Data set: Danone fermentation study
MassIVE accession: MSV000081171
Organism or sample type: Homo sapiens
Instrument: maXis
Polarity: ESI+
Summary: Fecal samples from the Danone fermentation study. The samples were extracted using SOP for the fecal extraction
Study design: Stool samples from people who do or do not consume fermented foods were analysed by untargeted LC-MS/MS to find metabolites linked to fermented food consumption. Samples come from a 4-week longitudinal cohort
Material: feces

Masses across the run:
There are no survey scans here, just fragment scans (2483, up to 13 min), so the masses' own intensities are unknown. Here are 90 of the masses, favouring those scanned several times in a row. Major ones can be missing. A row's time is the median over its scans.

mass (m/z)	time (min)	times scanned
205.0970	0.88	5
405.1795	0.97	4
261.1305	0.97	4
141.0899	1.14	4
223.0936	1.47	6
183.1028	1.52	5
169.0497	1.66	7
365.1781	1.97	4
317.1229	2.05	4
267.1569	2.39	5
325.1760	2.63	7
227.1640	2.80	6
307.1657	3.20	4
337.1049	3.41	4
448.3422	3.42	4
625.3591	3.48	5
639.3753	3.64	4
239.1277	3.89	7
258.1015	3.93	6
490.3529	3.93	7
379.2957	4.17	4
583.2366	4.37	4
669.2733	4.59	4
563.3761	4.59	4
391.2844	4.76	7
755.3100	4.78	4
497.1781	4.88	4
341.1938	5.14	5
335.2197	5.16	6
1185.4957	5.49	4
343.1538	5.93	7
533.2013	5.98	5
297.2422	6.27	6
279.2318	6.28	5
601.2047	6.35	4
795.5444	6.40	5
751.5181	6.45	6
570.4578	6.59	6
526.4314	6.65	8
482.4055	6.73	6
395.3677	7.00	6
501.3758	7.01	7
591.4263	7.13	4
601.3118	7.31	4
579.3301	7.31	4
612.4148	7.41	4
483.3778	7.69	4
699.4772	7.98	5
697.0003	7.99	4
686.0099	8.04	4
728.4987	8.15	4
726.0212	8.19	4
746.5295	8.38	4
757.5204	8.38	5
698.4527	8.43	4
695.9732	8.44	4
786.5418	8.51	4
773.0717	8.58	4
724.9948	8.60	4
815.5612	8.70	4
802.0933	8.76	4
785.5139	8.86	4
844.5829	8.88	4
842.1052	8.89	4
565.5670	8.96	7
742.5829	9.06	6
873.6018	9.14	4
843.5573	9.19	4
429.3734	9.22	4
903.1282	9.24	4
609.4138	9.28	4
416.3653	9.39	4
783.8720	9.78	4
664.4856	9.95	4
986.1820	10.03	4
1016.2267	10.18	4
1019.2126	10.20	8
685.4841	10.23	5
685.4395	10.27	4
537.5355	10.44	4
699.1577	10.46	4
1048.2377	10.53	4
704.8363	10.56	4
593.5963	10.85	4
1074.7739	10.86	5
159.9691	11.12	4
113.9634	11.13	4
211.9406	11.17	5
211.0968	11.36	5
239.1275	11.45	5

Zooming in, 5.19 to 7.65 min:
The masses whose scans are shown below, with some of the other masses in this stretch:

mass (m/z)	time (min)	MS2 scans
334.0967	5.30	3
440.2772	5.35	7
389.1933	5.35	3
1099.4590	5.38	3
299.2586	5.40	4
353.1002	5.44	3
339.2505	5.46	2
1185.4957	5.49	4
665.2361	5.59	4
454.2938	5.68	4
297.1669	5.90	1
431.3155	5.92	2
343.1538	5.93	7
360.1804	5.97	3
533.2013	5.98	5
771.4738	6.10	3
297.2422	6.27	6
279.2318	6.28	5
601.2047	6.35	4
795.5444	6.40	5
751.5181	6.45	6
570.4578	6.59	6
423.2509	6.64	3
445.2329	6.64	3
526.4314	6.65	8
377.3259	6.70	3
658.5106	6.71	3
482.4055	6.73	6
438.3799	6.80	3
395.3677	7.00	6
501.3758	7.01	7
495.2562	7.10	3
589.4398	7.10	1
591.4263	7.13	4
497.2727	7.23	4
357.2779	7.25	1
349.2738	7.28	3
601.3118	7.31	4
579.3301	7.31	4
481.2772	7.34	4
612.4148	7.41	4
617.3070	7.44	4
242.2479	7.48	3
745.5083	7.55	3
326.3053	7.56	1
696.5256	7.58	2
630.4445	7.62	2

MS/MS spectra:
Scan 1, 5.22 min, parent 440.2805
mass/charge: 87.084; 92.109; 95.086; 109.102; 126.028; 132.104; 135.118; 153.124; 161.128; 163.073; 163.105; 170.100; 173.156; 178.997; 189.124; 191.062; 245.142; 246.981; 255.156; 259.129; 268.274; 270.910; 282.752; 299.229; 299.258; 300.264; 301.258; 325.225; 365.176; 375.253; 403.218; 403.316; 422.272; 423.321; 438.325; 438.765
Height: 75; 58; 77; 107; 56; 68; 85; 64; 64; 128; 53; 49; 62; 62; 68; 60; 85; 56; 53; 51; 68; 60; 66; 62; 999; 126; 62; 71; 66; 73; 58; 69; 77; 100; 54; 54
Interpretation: Low-mass fragments fit 161.128 C7H17N2O2+, 109.102 C8H13+.

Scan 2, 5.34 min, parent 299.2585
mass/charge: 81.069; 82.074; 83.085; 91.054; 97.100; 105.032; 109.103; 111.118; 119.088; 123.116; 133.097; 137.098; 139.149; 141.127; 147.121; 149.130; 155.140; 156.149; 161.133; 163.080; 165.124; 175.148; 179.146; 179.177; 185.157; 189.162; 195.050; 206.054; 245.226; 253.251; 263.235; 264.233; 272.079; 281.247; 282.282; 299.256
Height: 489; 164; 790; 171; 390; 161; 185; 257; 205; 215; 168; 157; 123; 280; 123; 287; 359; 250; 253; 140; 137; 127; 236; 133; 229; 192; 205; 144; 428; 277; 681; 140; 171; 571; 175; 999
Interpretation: Neutral losses: H2O to 281.247, 3 H2O to 245.226. Low-mass fragments fit 123.116 C9H15+, 91.054 C7H7+, 83.085 C6H11+, 81.069 C6H9+. Possible markers: 91.054 (benzyl or tropylium).

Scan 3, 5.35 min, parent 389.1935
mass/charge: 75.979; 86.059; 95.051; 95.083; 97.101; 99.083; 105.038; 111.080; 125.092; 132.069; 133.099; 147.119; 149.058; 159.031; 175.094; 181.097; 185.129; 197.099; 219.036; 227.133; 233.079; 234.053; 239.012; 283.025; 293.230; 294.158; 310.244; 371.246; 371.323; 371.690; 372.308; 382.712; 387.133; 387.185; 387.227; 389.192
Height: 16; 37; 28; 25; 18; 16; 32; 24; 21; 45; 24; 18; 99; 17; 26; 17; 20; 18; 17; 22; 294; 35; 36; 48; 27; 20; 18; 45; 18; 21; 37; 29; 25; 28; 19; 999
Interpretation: Ion formula probably C20H30NaO6+.

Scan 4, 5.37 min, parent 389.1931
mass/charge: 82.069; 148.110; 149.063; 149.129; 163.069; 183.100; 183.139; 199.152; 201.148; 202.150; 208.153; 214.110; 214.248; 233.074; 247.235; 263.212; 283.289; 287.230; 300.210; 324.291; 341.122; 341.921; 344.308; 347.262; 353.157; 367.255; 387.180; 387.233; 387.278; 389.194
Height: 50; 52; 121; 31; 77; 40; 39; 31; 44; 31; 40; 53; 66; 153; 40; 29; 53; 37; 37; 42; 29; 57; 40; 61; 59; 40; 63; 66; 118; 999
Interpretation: Ion formula probably C20H30NaO6+.

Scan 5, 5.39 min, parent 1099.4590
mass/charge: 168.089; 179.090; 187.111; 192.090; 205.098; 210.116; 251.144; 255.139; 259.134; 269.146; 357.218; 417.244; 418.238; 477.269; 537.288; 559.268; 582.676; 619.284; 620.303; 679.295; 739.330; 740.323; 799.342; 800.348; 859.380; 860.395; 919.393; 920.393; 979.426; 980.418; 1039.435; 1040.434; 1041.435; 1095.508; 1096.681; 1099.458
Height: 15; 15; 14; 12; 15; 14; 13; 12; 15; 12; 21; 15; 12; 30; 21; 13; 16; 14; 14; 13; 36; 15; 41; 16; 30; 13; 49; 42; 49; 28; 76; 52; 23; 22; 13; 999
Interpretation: Neutral losses: C2H4O2 to 1039.435, C6H12O6 to 919.393.

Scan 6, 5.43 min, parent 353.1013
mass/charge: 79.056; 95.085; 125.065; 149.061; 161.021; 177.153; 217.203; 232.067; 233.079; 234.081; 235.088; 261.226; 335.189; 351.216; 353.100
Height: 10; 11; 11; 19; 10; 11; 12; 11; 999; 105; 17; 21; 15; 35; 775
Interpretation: C18H18NaO6+; most likely C18H18O6 as [M+Na]+. No structure assigned.
Assigned peaks: 233.079 = C11H14NaO4+ (C7H4O2 lost); 353.100 = C18H18NaO6+ (precursor)
Ranked candidates for C18H18O6 [M+Na]+: O=C(OCCOCCOC(=O)c1ccccc1O)c1ccccc1 (in silico): 19%; not listed: 81%

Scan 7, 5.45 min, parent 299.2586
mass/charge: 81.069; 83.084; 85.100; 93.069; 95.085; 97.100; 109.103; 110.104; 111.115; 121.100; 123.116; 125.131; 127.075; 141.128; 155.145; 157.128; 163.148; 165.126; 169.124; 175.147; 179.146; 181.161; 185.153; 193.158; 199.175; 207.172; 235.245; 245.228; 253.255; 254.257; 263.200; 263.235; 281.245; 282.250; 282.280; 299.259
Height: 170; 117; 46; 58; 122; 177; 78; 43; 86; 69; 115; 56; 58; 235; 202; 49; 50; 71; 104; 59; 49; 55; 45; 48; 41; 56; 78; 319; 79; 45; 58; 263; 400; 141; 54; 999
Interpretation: Ion formula C18H35O3+; adduct and structure open. A better scan would help confirm this.

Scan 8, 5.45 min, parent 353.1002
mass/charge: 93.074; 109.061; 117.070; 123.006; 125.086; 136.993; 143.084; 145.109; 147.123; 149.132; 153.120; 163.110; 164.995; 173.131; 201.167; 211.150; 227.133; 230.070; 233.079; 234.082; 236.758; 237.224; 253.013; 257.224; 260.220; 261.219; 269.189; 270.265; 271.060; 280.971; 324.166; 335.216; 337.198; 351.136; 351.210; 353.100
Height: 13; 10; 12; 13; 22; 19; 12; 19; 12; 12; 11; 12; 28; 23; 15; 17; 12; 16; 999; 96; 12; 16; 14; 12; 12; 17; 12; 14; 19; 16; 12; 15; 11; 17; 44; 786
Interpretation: C18H18NaO6+; most likely C18H18O6 as [M+Na]+. No structure assigned. A better scan would help confirm this.
Assigned peaks: 233.079 = C11H14NaO4+ (C7H4O2 lost); 353.100 = C18H18NaO6+ (precursor)
Ranked candidates for C18H18O6 [M+Na]+: O=C(OCCOCCOC(=O)c1ccccc1O)c1ccccc1 (in silico): 18%; not listed: 82%

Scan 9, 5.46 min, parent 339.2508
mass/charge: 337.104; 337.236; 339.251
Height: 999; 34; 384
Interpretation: Ion formula probably C18H36NaO4+. Some main peaks are unassigned, so the spectrum may be mixed.

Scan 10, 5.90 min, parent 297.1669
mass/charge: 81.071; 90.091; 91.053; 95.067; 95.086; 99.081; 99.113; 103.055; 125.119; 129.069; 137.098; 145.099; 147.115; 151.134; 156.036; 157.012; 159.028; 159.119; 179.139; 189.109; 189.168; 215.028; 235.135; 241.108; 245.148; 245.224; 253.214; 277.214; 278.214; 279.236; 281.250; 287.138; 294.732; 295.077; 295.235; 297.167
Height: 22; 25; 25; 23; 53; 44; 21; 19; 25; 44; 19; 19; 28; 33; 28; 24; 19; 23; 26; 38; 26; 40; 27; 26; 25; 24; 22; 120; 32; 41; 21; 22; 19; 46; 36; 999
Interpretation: Low-mass fragments fit 129.069 C10H9+, 95.086 C7H11+, 90.091 C4H12NO+.

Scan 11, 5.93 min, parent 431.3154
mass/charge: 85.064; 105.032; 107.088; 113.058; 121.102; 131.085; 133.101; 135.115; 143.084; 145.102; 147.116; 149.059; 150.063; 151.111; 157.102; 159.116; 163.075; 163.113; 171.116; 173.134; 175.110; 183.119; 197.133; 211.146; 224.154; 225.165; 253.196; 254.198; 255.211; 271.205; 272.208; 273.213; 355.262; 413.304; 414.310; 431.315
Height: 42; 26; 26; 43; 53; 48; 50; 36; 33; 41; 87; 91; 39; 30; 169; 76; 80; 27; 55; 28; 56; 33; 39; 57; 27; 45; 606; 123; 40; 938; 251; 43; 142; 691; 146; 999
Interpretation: Ion formula C27H43O4+; adduct and structure open. Class: Steroids and steroid derivatives.
Assigned peaks: 85.064 = C5H9O+; 121.102 = C9H13+; 131.085 = C10H11+; 133.101 = C10H13+; 145.102 = C11H13+; 147.116 = C11H15+; 149.059 = C9H9O2+; 157.102 = C12H13+; 159.116 = C12H15+; 163.075 = C10H11O2+; 171.116 = C13H15+; 253.196 = C19H25+ (C8H18O4 lost); 255.211 = C19H27+ (C8H16O4 lost); 271.205 = C19H27O+ (C8H16O3 lost); 355.262 = C24H35O2+ (C3H8O2 lost); 413.304 = C27H41O3+ (H2O lost); 431.315 = C27H43O4+ (precursor)

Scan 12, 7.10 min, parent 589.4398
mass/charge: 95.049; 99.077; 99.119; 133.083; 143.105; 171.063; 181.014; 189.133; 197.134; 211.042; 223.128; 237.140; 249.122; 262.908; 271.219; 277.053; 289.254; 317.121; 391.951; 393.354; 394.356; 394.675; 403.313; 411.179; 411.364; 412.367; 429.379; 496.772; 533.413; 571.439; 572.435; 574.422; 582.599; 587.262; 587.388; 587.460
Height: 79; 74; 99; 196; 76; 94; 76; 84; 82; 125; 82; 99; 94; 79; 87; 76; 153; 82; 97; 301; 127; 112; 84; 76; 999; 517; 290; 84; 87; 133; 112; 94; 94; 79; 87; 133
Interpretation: Low-mass fragments fit 95.049 C6H7O+.

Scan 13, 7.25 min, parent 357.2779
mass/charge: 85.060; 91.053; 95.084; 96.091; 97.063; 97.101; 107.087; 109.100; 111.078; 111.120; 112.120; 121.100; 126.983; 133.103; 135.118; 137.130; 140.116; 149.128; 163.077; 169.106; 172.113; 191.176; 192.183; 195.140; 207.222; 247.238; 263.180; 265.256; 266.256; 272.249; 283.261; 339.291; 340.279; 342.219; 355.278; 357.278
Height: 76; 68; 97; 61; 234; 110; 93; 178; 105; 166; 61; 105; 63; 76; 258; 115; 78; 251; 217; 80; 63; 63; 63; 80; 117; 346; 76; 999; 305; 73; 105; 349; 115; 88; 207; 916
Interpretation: Ion formula C24H37O2+; adduct and structure open. A better scan would help confirm this. Some main peaks are unassigned, so the spectrum may be mixed.

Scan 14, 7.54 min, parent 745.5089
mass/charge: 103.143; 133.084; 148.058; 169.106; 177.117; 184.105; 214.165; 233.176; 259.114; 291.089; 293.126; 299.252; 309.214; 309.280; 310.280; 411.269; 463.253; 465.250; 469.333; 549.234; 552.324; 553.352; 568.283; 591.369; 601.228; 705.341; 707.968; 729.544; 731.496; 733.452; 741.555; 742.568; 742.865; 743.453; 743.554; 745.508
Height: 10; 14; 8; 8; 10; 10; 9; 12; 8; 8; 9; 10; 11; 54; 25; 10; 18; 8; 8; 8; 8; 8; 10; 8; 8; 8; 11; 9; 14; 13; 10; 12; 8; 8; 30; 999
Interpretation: Ion formula probably C38H74NaO12+. A better scan would help confirm this.

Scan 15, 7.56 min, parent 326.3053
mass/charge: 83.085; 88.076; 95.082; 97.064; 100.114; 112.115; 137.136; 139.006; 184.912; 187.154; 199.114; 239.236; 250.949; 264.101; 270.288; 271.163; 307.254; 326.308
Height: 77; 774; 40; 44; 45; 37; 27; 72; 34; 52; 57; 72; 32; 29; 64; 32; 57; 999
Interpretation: C20H40NO2+; most likely C20H39NO2 as [M+H]+. No structure assigned.
Assigned peaks: 83.085 = C6H11+; 88.076 = C4H10NO+; 97.064 = C6H9O+; 239.236 = C16H31O+ (C4H9NO lost); 326.308 = C20H40NO2+ (precursor)

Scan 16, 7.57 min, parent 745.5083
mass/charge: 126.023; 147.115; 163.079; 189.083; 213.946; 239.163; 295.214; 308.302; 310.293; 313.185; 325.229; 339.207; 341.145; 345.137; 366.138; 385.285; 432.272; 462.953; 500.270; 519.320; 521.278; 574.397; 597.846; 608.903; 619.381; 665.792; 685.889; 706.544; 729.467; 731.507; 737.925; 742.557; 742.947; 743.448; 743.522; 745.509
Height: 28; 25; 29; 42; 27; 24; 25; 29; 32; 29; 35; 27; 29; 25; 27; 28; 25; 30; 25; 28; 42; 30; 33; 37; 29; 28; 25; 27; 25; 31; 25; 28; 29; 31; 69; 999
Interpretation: Ion formula probably C38H74NaO12+. A better scan would help confirm this.

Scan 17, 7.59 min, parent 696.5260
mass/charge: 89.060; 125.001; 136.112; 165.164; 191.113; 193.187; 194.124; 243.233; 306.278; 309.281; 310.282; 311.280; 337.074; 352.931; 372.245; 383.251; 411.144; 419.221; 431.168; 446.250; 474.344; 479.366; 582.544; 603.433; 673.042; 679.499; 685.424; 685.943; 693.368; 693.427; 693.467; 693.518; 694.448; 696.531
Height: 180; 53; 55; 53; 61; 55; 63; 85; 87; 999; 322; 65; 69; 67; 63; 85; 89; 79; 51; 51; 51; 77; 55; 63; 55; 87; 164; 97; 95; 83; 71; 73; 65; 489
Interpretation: Ion formula probably C36H74NO11+.

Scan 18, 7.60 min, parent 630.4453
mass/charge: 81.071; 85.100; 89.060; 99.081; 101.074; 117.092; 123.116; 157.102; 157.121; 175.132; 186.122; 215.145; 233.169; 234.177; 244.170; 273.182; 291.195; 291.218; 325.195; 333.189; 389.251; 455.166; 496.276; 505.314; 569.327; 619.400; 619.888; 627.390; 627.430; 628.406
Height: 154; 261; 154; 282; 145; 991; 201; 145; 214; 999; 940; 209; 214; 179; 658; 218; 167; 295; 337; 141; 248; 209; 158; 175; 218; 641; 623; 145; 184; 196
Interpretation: Low-mass fragments fit 99.081 C6H11O+, 89.060 C4H9O2+, 85.100 C6H13+. Possible markers: 89.060 (polyethylene glycol unit).

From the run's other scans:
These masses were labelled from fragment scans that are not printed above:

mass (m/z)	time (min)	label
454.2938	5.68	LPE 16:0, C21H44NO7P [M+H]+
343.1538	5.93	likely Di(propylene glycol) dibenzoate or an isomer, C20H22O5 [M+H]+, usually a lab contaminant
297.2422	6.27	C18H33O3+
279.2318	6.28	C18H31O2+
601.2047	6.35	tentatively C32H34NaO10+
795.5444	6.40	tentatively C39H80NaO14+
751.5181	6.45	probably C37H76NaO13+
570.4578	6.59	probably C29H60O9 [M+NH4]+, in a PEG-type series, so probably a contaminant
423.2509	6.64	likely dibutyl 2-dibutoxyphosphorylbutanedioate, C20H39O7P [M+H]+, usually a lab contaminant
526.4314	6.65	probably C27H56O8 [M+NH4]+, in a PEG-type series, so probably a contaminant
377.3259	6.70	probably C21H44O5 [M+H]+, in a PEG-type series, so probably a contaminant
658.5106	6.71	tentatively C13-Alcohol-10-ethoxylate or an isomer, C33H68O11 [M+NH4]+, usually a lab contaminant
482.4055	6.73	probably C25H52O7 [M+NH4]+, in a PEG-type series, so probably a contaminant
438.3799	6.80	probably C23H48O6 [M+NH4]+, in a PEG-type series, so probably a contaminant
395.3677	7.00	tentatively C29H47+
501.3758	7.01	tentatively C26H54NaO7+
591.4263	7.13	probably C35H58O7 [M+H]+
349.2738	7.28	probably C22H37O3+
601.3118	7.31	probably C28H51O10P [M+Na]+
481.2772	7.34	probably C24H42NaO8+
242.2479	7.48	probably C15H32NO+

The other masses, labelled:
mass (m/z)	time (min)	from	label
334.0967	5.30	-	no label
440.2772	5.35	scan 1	no label
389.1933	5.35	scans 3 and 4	tentatively C20H30NaO6+
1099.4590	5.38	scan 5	no label
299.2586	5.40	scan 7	probably C18H35O3+
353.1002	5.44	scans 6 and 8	probably C18H18O6 [M+Na]+
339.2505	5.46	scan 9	tentatively C18H36NaO4+ (the spectrum may be mixed)
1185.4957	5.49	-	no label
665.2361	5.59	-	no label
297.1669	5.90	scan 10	no label
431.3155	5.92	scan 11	C27H43O4+
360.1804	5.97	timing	probably [M+NH4]+ of the molecule that gives 343.1538 (likely Di(propylene glycol) dibenzoate or an isomer), usually a lab contaminant
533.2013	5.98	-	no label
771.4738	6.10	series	likely an ethoxylated polymer, one of a series 44.026 Da apart in neutral mass
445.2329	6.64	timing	probably [M+Na]+ of the molecule that gives 423.2509 (likely dibutyl 2-dibutoxyphosphorylbutanedioate), usually a lab contaminant
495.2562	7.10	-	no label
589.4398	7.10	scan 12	no label
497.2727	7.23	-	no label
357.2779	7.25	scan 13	probably C24H37O2+ (the spectrum may be mixed)
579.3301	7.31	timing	probably [M+H]+ of the molecule that gives 601.3118 (C28H51O10P)
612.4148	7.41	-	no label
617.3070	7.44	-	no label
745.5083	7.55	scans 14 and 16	tentatively C38H74NaO12+
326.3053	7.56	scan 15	probably C20H39NO2 [M+H]+
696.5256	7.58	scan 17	tentatively C36H74NO11+
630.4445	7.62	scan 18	no label

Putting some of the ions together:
- At 5.93 min, 2 masses probably come from one molecule, likely Di(propylene glycol) dibenzoate or an isomer (C20H22O5), usually a lab contaminant: 343.1538 [M+H]+ and 360.1804 [M+NH4]+.
- At 6.64 min, 2 masses probably come from one molecule, likely dibutyl 2-dibutoxyphosphorylbutanedioate (C20H39O7P), usually a lab contaminant: 423.2509 [M+H]+ and 445.2329 [M+Na]+.
- At 7.31 min, 2 masses probably come from one molecule, C28H51O10P: 601.3118 [M+Na]+ and 579.3301 [M+H]+.